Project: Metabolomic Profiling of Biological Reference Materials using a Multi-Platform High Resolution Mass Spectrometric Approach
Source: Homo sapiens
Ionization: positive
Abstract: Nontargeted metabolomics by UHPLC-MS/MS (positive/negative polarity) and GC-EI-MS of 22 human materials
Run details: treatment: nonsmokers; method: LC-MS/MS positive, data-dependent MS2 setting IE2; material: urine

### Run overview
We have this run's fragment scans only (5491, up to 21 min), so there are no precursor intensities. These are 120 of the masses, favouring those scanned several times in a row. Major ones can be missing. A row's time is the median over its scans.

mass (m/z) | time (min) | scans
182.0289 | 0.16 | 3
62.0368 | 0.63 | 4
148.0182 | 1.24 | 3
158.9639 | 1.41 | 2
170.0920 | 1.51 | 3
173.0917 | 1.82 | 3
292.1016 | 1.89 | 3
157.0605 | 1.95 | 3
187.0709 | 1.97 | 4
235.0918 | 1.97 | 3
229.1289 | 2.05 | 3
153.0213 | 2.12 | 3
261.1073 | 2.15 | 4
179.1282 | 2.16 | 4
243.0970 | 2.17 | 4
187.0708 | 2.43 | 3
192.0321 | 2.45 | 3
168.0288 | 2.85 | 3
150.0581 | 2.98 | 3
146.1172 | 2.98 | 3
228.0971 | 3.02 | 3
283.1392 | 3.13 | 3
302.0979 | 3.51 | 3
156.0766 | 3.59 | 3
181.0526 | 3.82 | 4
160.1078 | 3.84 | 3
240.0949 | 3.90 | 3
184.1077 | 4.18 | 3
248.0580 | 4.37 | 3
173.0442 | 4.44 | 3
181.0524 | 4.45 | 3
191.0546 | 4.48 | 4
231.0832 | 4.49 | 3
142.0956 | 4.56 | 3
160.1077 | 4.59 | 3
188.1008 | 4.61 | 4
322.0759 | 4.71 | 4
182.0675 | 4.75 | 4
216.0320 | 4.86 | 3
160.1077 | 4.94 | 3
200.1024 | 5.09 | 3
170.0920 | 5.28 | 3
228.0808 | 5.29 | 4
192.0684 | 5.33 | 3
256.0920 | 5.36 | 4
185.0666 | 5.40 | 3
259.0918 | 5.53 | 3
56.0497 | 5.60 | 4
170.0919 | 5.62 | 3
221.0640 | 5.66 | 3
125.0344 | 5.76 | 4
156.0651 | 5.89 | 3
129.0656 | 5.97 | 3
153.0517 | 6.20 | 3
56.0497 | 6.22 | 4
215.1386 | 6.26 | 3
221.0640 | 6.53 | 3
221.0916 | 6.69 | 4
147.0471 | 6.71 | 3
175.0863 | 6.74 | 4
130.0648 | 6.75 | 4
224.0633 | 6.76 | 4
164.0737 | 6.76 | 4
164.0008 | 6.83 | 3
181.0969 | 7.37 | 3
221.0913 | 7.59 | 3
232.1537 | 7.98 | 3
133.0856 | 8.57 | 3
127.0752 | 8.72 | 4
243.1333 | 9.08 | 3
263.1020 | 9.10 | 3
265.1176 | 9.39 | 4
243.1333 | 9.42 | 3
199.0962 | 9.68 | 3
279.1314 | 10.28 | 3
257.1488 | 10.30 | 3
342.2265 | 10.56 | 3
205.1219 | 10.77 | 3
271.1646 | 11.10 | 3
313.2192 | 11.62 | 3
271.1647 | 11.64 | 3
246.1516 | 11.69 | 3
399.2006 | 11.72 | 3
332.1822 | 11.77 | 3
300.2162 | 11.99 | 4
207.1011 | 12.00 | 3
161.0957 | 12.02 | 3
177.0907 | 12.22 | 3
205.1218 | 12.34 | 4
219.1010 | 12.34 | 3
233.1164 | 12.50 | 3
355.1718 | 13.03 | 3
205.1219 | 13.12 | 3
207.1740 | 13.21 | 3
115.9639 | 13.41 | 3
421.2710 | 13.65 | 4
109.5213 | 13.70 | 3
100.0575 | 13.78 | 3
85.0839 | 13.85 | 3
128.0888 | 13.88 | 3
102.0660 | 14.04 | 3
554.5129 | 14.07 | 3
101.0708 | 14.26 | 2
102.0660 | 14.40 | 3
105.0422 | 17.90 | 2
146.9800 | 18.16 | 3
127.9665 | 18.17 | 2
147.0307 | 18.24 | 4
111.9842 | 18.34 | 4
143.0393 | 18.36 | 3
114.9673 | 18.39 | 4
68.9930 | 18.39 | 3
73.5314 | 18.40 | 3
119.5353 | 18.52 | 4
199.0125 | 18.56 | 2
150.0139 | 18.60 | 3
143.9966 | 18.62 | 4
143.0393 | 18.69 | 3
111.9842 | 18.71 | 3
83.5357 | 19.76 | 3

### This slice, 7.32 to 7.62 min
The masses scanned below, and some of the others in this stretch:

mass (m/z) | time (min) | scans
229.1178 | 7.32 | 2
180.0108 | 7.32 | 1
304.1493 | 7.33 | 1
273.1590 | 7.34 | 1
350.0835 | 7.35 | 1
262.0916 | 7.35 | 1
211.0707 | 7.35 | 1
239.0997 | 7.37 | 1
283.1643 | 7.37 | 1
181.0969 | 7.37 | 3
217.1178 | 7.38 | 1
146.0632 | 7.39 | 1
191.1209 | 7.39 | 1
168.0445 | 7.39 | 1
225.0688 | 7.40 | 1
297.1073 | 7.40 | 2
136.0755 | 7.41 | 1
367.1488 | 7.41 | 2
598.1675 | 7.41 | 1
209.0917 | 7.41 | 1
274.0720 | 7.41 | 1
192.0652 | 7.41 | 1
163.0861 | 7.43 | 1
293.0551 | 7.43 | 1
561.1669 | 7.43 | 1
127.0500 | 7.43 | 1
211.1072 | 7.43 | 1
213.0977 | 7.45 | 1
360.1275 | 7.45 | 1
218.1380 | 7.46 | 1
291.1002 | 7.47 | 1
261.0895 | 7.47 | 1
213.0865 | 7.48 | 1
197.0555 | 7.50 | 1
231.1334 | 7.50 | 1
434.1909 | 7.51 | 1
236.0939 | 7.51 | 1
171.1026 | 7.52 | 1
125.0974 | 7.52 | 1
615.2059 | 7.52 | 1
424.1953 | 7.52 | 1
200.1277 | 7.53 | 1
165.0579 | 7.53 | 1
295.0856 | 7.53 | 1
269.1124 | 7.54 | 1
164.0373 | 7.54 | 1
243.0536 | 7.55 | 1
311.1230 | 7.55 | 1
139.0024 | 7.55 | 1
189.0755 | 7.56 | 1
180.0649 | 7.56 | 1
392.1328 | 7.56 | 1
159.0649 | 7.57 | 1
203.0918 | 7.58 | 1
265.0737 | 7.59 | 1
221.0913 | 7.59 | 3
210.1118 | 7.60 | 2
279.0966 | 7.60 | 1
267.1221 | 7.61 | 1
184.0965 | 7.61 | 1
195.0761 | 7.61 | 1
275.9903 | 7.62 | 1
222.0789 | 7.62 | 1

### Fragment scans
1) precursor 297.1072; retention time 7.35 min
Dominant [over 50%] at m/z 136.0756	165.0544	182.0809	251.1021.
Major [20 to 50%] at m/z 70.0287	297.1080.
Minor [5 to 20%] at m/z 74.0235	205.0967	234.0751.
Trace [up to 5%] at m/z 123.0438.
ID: Tentatively NC(CC(=O)NC(Cc1ccc(O)cc1)C(=O)O)C(=O)O (C13H16N2O6, [M+H]+). Estimated probability 0.61.
Structure candidates for C13H16N2O6 [M+H]+, most likely first: NC(CC(=O)NC(Cc1ccc(O)cc1)C(=O)O)C(=O)O, p=0.61; Aspartyltyrosine, NC(CC(=O)O)C(=O)NC(Cc1ccc(O)cc1)C(=O)O, p=0.09; none of these, p=0.30
Annotated peaks: 70.0287 C3H4NO+; 74.0235 C2H4NO2+; 123.0438 C7H7O2+ (C6H10N2O4 lost); 136.0756 C8H10NO+ (C5H7NO5 lost); 165.0544 C9H9O3+ (C4H8N2O3 lost); 182.0809 C9H12NO3+ (C4H5NO3 lost); 205.0967 C11H13N2O2+ (C2H4O4 lost); 234.0751 C12H12NO4+ (CH5NO2 lost); 251.1021 C12H15N2O4+ (CH2O2 lost); 297.1080 precursor

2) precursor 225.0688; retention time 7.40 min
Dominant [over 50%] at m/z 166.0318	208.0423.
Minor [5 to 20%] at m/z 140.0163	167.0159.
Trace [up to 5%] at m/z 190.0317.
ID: Composition C10H13N2O2S+; not identified further. Estimated probability 0.99.
Annotated peaks: 140.0163 C6H6NOS+ (C4H7NO lost); 166.0318 C8H8NOS+ (C2H5NO lost); 167.0159 C8H7O2S+ (C2H6N2 lost); 190.0317 C10H8NOS+ (H2O + NH3 lost); 208.0423 C10H10NO2S+ (NH3 lost)

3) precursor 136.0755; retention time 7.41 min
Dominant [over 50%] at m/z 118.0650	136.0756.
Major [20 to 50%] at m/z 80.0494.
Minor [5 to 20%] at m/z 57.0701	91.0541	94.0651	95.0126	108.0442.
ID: Composition C8H10NO+; not identified further. Possibly formed in the source. Estimated probability 1.00.
Annotated peaks: 80.0494 C5H6N+ (C3H4O lost); 91.0541 C7H7+ (CH3NO lost); 94.0651 C6H8N+ (C2H2O lost); 108.0442 C6H6NO+ (C2H4 lost); 118.0650 C8H8N+ (H2O lost); 136.0756 precursor

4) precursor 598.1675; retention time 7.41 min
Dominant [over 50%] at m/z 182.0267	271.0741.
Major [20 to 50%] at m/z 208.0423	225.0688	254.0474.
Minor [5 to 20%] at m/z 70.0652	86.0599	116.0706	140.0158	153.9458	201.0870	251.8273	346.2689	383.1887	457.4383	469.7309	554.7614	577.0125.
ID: By mass alone: 116.0706 C5H10NO2+, 86.0599 C4H8NO+, 70.0652 C4H8N+.

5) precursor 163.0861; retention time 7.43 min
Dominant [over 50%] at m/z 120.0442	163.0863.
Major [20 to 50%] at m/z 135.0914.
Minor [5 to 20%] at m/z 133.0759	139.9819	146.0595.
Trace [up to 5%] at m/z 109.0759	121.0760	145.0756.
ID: Composition C9H11N2O+; not identified further. Estimated probability 0.97.
Annotated peaks: 109.0759 C6H9N2+ (C3H2O lost); 120.0442 C7H6NO+ (C2H5N lost); 121.0760 C7H9N2+ (C2H2O lost); 133.0759 C8H9N2+ (CH2O lost); 135.0914 C8H11N2+ (CO lost); 145.0756 C9H9N2+ (H2O lost); 146.0595 C9H8NO+ (NH3 lost); 163.0863 precursor

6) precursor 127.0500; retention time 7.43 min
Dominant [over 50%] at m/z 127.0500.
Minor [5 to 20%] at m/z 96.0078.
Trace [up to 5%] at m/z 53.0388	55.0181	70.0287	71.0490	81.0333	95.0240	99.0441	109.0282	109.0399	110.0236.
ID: Composition C5H7N2O2+; not identified further. Estimated probability 1.00. Likely class: Diazines.
Annotated peaks: 53.0388 C4H5+ (CH2N2O2 lost); 55.0181 C3H3O+ (C2H4N2O lost); 70.0287 C3H4NO+ (C2H3NO lost); 71.0490 C4H7O+ (CN2O lost); 95.0240 C4H3N2O+ (CH4O lost); 96.0078 C4H2NO2+ (CH5N lost); 109.0399 C5H5N2O+ (H2O lost); 110.0236 C5H4NO2+ (NH3 lost); 127.0500 precursor

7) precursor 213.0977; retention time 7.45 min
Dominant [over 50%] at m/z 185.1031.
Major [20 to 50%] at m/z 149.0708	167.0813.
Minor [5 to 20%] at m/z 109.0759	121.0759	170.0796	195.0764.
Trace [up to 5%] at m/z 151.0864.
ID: Ion C8H13N4O3+, likely [M+H]+ of C8H12N4O3; structure open. Estimated probability 0.99. Likely class: Diazines.
Structure candidates for C8H12N4O3 [M+H]+, most likely first: CN(C=O)c1c(N)n(C)c(=O)n(C)c1=O, p=0.44; none of these, p=0.56
Annotated peaks: 109.0759 C6H9N2+ (C2H4N2O3 lost); 121.0759 C7H9N2+ (CH4N2O3 lost); 170.0796 C6H10N4O2+•; 185.1031 C7H13N4O2+ (CO lost)

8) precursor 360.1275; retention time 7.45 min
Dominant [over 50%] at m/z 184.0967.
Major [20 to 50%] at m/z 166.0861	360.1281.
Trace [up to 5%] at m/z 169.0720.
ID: Formula candidates: C15H22NO9+, score 0.64. The first would be C15H18O9 as [M+NH4]+. If C15H22NO9+: fragments: 184.0967 C9H14NO3+, 166.0861 C9H12NO2+. Losses from the precursor: C6H8O6 to 184.0967.

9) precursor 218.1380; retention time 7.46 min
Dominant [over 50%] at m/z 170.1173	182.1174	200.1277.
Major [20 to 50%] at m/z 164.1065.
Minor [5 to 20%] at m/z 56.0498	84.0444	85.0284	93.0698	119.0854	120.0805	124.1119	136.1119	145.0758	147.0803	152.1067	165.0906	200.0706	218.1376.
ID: Composition C10H20NO4+; not identified further. Estimated probability 1.00.
Annotated peaks: 56.0498 C3H6N+ (C7H14O4 lost); 84.0444 C4H6NO+ (C6H14O3 lost); 85.0284 C4H5O2+ (C6H15NO2 lost); 93.0698 C7H9+; 119.0854 C9H11+; 120.0805 C8H10N+; 124.1119 C8H14N+ (C2H6O4 lost); 136.1119 C9H14N+; 147.0803 C10H11O+; 152.1067 C9H14NO+; 164.1065 C10H14NO+ (3 H2O lost); 165.0906 C10H13O2+ (2 H2O + NH3 lost); 170.1173 C9H16NO2+ (CH4O2 lost); 182.1174 C10H16NO2+ (2 H2O lost); 200.1277 C10H18NO3+ (H2O lost); 218.1376 precursor

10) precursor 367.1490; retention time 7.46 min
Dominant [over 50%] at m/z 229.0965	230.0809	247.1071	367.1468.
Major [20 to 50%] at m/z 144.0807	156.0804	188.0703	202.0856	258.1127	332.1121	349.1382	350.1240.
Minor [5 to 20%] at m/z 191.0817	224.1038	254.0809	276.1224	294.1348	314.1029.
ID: C17H22N2O7, [M+H]+: Tryptophan 2-C-mannoside or an isomer (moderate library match). NC(Cc1c(C2OC(CO)C(O)C(O)C2O)[nH]c2ccccc12)C(=O)O. Class: Organoheterocyclic compounds / Indoles and derivatives.
Annotated peaks: 144.0807 C10H10N+; 229.0965 C13H13N2O2+ (C4H10O5 lost); 230.0809 C13H12NO3+ (C4H11NO4 lost); 247.1071 C13H15N2O3+ (C4H8O4 lost); 332.1121 C17H18NO6+ (H2O + NH3 lost); 349.1382 C17H21N2O6+ (H2O lost); 350.1240 C17H20NO7+ (NH3 lost); 367.1468 precursor

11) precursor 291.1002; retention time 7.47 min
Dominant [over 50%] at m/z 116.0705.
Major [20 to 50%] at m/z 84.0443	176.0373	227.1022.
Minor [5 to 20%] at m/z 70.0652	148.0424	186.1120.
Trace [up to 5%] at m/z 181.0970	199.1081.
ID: Ion C11H19N2O5S+, likely [M+H]+ of C11H18N2O5S; structure open. Estimated probability 0.81. Likely class: Carboxylic acids and derivatives.
Structure candidates for C11H18N2O5S [M+H]+, most likely first: CS(=O)CCC(NC=O)C(=O)N1CCCC1C(=O)O (in silico), p=0.16; none of these, p=0.84
Annotated peaks: 70.0652 C4H8N+; 84.0443 C4H6NO+; 116.0705 C5H10NO2+ (C6H9NO3S lost); 148.0424 C5H10NO2S+ (C6H9NO3 lost); 176.0373 C6H10NO3S+ (C5H9NO2 lost); 181.0970 C9H13N2O2+ (C2H6O3S lost); 186.1120 C9H16NO3+ (C2H3NO2S lost); 199.1081 C9H15N2O3+ (C2H4O2S lost); 227.1022 C10H15N2O4+ (CH4OS lost)

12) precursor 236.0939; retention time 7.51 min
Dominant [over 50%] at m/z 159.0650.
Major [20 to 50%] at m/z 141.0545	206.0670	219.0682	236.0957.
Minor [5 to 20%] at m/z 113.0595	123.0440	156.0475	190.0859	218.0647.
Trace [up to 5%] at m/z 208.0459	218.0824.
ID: Ion formula probably C9H18NO4S+. Estimated probability 0.87.
Annotated peaks: 113.0595 C6H9O2+ (C3H9NO2S lost); 123.0440 C7H7O2+; 141.0545 C7H9O3+; 156.0475 C7H10NOS+; 159.0650 C7H11O4+ (C2H7NS lost); 219.0682 C9H15O4S+ (NH3 lost); 236.0957 precursor

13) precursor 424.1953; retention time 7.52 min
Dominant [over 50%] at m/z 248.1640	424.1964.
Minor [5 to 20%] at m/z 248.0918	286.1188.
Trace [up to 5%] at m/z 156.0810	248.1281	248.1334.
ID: Formula candidates: C21H30NO8+, score 0.81. If C21H30NO8+: assigned product ions: 248.1640 C15H22NO2+, 248.1281 C14H18NO3+, 248.0918 C13H14NO4+, 156.0810 C11H10N+. Losses from the precursor: C6H8O6 to 248.1640.

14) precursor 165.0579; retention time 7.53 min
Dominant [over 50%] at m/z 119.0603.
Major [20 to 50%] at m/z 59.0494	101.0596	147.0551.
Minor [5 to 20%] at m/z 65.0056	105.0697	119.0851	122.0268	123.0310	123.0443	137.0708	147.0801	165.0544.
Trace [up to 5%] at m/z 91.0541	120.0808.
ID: Ion formula probably C6H13O3S+. This ion alone may not settle the call. Some main peaks are unassigned, so the spectrum may be mixed.

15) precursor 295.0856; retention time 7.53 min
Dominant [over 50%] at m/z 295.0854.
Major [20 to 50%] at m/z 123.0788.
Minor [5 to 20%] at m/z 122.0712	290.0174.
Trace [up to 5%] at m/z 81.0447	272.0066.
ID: Ion formula probably C12H15N4O3S+. Estimated probability 0.72.
Structure candidates for C12H14N4O3S [M+H]+, most likely first: Cc1ncc(Cn2c(C)c(CC(=O)O)sc2=O)c(N)n1 (in silico), p=0.13; none of these, p=0.87
Annotated peaks: 81.0447 C4H5N2+; 122.0712 C6H8N3+ (C6H7NO3S lost); 123.0788 C6H9N3+•; 295.0854 precursor

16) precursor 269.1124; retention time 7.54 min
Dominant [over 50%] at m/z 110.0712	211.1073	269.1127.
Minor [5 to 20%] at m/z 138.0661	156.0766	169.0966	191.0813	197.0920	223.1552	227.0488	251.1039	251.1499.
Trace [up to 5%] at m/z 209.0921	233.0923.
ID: Composition C12H17N2O5+; not identified further. A better scan would help confirm this.

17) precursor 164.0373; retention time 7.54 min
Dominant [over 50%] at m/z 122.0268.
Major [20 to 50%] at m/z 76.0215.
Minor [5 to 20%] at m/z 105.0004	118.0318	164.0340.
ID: N-acetyl-l-cysteine, C5H9NO3S, [M+H]+, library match (level 2). SMILES CC(O)=NC(CS)C(=O)O. (Carboxylic acids and derivatives).
Annotated peaks: 76.0215 C2H6NS+ (C3H4O3 lost); 105.0004 C3H5O2S+ (C2H5NO lost); 118.0318 C4H8NOS+ (CH2O2 lost); 122.0268 C3H8NO2S+ (C2H2O lost)

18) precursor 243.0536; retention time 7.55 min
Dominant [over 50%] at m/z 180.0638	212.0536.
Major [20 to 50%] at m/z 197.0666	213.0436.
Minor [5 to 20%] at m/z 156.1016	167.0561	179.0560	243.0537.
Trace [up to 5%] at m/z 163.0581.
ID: Ion formula probably C8H11N4O3S+. Estimated probability 0.61.
Annotated peaks: 167.0561 C6H7N4O2+ (C2H4OS lost); 179.0560 C7H7N4O2+ (CH4OS lost); 180.0638 C7H8N4O2+•; 197.0666 C7H9N4O3+ (CH2S lost); 213.0436 C7H9N4O2S+ (CH2O lost); 243.0537 precursor

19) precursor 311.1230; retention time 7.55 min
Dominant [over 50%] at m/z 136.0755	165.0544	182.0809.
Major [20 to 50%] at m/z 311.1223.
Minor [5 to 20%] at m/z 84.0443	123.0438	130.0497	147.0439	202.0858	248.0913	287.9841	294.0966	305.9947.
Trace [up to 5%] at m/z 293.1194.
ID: Glutamyltyrosine, C14H18N2O6, [M+H]+, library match (level 2). SMILES NC(CCC(O)=NC(Cc1ccc(O)cc1)C(=O)O)C(=O)O. (Carboxylic acids and derivatives).
Annotated peaks: 84.0443 C4H6NO+; 123.0438 C7H7O2+ (C7H12N2O4 lost); 130.0497 C5H8NO3+ (C9H11NO3 lost); 136.0755 C8H10NO+ tyrosine immonium; 147.0439 C9H7O2+ (C5H12N2O4 lost); 165.0544 C9H9O3+ (piece *C(Cc1ccc(O)cc1)C(=O)O); 182.0809 C9H12NO3+ (C5H7NO3 lost); 202.0858 C12H12NO2+ (C2H7NO4 lost); 248.0913 C13H14NO4+ (CH5NO2 lost); 294.0966 C14H16NO6+ (NH3 lost); 311.1223 precursor

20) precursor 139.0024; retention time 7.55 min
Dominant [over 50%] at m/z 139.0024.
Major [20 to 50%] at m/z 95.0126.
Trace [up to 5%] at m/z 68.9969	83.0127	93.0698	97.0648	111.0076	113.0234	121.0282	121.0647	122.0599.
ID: Composition C6H3O4+; not identified further. Estimated probability 0.99.
Annotated peaks: 68.9969 C3HO2+ (C3H2O2 lost); 83.0127 C4H3O2+ (C2O2 lost); 95.0126 C5H3O2+ (CO2 lost); 111.0076 C5H3O3+ (CO lost); 139.0024 precursor

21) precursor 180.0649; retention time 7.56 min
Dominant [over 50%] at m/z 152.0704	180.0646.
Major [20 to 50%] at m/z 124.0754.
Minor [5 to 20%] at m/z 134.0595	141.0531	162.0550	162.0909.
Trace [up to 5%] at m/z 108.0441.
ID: Composition C9H10NO3+; not identified further. Estimated probability 0.99.
Annotated peaks: 108.0441 C6H6NO+ (C3H4O2 lost); 124.0754 C7H10NO+ (C2O2 lost); 134.0595 C8H8NO+ (CH2O2 lost); 152.0704 C8H10NO2+ (CO lost); 162.0550 C9H8NO2+ (H2O lost); 180.0646 precursor

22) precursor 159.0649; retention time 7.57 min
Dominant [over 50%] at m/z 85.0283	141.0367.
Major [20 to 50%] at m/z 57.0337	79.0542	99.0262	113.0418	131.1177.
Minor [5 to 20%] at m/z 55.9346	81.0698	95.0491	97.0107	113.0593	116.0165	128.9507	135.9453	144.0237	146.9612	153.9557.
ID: Ion C7H11O4+, likely [M+H]+ of C7H10O4; structure open.

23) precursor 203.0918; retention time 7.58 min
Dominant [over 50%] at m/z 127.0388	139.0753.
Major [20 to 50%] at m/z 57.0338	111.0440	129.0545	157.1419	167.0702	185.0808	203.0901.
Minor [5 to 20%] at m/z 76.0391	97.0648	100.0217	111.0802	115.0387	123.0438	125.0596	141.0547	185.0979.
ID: Losses from the precursor: H2O to 185.0808, 2 H2O to 167.0702, CH2O2 + H2O to 139.0753, C6H10O4 to 57.0338. By mass alone: 141.0547 C7H9O3+, 139.0753 C8H11O2+, 129.0545 C6H9O3+, 127.0388 C6H7O3+, 125.0596 C7H9O2+, 115.0387 C5H7O3+, 111.0802 C7H11O+, 111.0440 C6H7O2+, 97.0648 C6H9O+, 57.0338 C3H5O+.

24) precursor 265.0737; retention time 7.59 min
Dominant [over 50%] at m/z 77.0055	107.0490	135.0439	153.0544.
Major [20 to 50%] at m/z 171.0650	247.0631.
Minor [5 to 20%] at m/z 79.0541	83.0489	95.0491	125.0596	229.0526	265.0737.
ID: Ion formula probably C10H17O6S+. Estimated probability 0.65.
Annotated peaks: 77.0055 C2H5OS+ (C8H12O5 lost); 79.0541 C6H7+ (C4H10O6S lost); 83.0489 C5H7O+ (C5H10O5S lost); 95.0491 C6H7O+ (C4H10O5S lost); 107.0490 C7H7O+; 125.0596 C7H9O2+ (C3H8O4S lost); 135.0439 C8H7O2+; 153.0544 C8H9O3+; 171.0650 C8H11O4+ (C2H6O2S lost); 229.0526 C10H13O4S+ (2 H2O lost); 247.0631 C10H15O5S+ (H2O lost); 265.0737 precursor

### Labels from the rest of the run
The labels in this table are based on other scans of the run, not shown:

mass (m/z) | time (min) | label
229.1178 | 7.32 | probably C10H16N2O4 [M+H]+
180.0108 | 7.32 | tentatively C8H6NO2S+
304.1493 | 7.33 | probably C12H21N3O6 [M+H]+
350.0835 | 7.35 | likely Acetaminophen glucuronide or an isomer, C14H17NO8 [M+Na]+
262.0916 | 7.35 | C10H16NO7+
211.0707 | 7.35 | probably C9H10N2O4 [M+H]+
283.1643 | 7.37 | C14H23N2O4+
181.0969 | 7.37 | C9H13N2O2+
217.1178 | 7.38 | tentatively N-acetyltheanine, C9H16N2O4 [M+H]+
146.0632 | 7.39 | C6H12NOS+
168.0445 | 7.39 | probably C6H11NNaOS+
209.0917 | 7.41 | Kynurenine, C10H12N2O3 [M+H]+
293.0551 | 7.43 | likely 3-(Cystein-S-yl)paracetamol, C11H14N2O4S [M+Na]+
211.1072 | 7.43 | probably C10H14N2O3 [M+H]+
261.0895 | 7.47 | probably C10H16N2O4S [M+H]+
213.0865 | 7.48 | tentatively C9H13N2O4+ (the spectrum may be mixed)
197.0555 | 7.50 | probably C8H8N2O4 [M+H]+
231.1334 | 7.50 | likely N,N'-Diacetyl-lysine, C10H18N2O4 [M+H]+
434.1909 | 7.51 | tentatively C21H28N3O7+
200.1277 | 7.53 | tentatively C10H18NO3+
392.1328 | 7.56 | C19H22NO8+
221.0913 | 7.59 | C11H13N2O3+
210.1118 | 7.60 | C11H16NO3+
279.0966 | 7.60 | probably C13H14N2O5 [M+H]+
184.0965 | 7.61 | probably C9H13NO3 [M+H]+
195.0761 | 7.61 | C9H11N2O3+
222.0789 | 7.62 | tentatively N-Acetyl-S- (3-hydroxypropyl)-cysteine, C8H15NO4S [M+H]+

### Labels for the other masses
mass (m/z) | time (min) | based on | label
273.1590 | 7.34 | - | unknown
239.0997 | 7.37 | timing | probably [M+Na]+ of the molecule that gives 217.1178 (tentatively N-acetyltheanine)
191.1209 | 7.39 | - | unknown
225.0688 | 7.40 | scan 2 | C10H13N2O2S+
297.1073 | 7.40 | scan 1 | tentatively NC(CC(=O)NC(Cc1ccc(O)cc1)C(=O)O)C(=O)O, C13H16N2O6 [M+H]+
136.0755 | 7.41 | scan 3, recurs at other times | C8H10NO+ (perhaps background, or a peak's tail)
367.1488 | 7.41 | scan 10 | tentatively Tryptophan 2-C-mannoside or an isomer, C17H22N2O7 [M+H]+
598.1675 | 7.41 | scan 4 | unknown
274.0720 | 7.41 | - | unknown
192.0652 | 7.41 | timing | probably [M+H-NH3]+ of the molecule that gives 209.0917 (Kynurenine)
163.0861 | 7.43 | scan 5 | C9H11N2O+
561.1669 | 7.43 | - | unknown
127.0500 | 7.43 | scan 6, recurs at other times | C5H7N2O2+ (perhaps background, or a peak's tail)
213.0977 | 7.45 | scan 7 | probably C8H12N4O3 [M+H]+
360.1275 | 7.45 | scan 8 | unknown
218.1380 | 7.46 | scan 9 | C10H20NO4+
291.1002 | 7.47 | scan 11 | probably C11H18N2O5S [M+H]+
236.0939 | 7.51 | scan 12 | tentatively C9H18NO4S+
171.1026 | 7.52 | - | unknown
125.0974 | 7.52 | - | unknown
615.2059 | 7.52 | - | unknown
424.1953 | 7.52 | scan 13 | unknown
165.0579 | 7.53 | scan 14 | tentatively C6H13O3S+ (the spectrum may be mixed)
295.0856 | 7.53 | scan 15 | tentatively C12H15N4O3S+
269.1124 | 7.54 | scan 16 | probably C12H17N2O5+
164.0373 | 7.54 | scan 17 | putatively N-acetyl-l-cysteine, C5H9NO3S [M+H]+
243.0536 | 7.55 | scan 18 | tentatively C8H11N4O3S+
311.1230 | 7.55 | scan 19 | putatively Glutamyltyrosine, C14H18N2O6 [M+H]+
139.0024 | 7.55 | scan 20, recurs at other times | C6H3O4+ (perhaps background, or a peak's tail)
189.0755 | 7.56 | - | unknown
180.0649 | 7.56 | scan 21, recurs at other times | C9H10NO3+ (perhaps background, or a peak's tail)
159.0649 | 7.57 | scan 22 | probably C7H10O4 [M+H]+
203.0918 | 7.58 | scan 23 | unknown
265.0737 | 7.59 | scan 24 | tentatively C10H17O6S+
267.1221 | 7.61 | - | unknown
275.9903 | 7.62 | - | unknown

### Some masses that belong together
- At 7.38 min, 2 masses probably come from one molecule, tentatively N-acetyltheanine (C9H16N2O4): 217.1178 [M+H]+ and 239.0997 [M+Na]+.
- At 7.41 min, 2 masses probably come from one molecule, Kynurenine (C10H12N2O3): 209.0917 [M+H]+ and 192.0652 [M+H-NH3]+.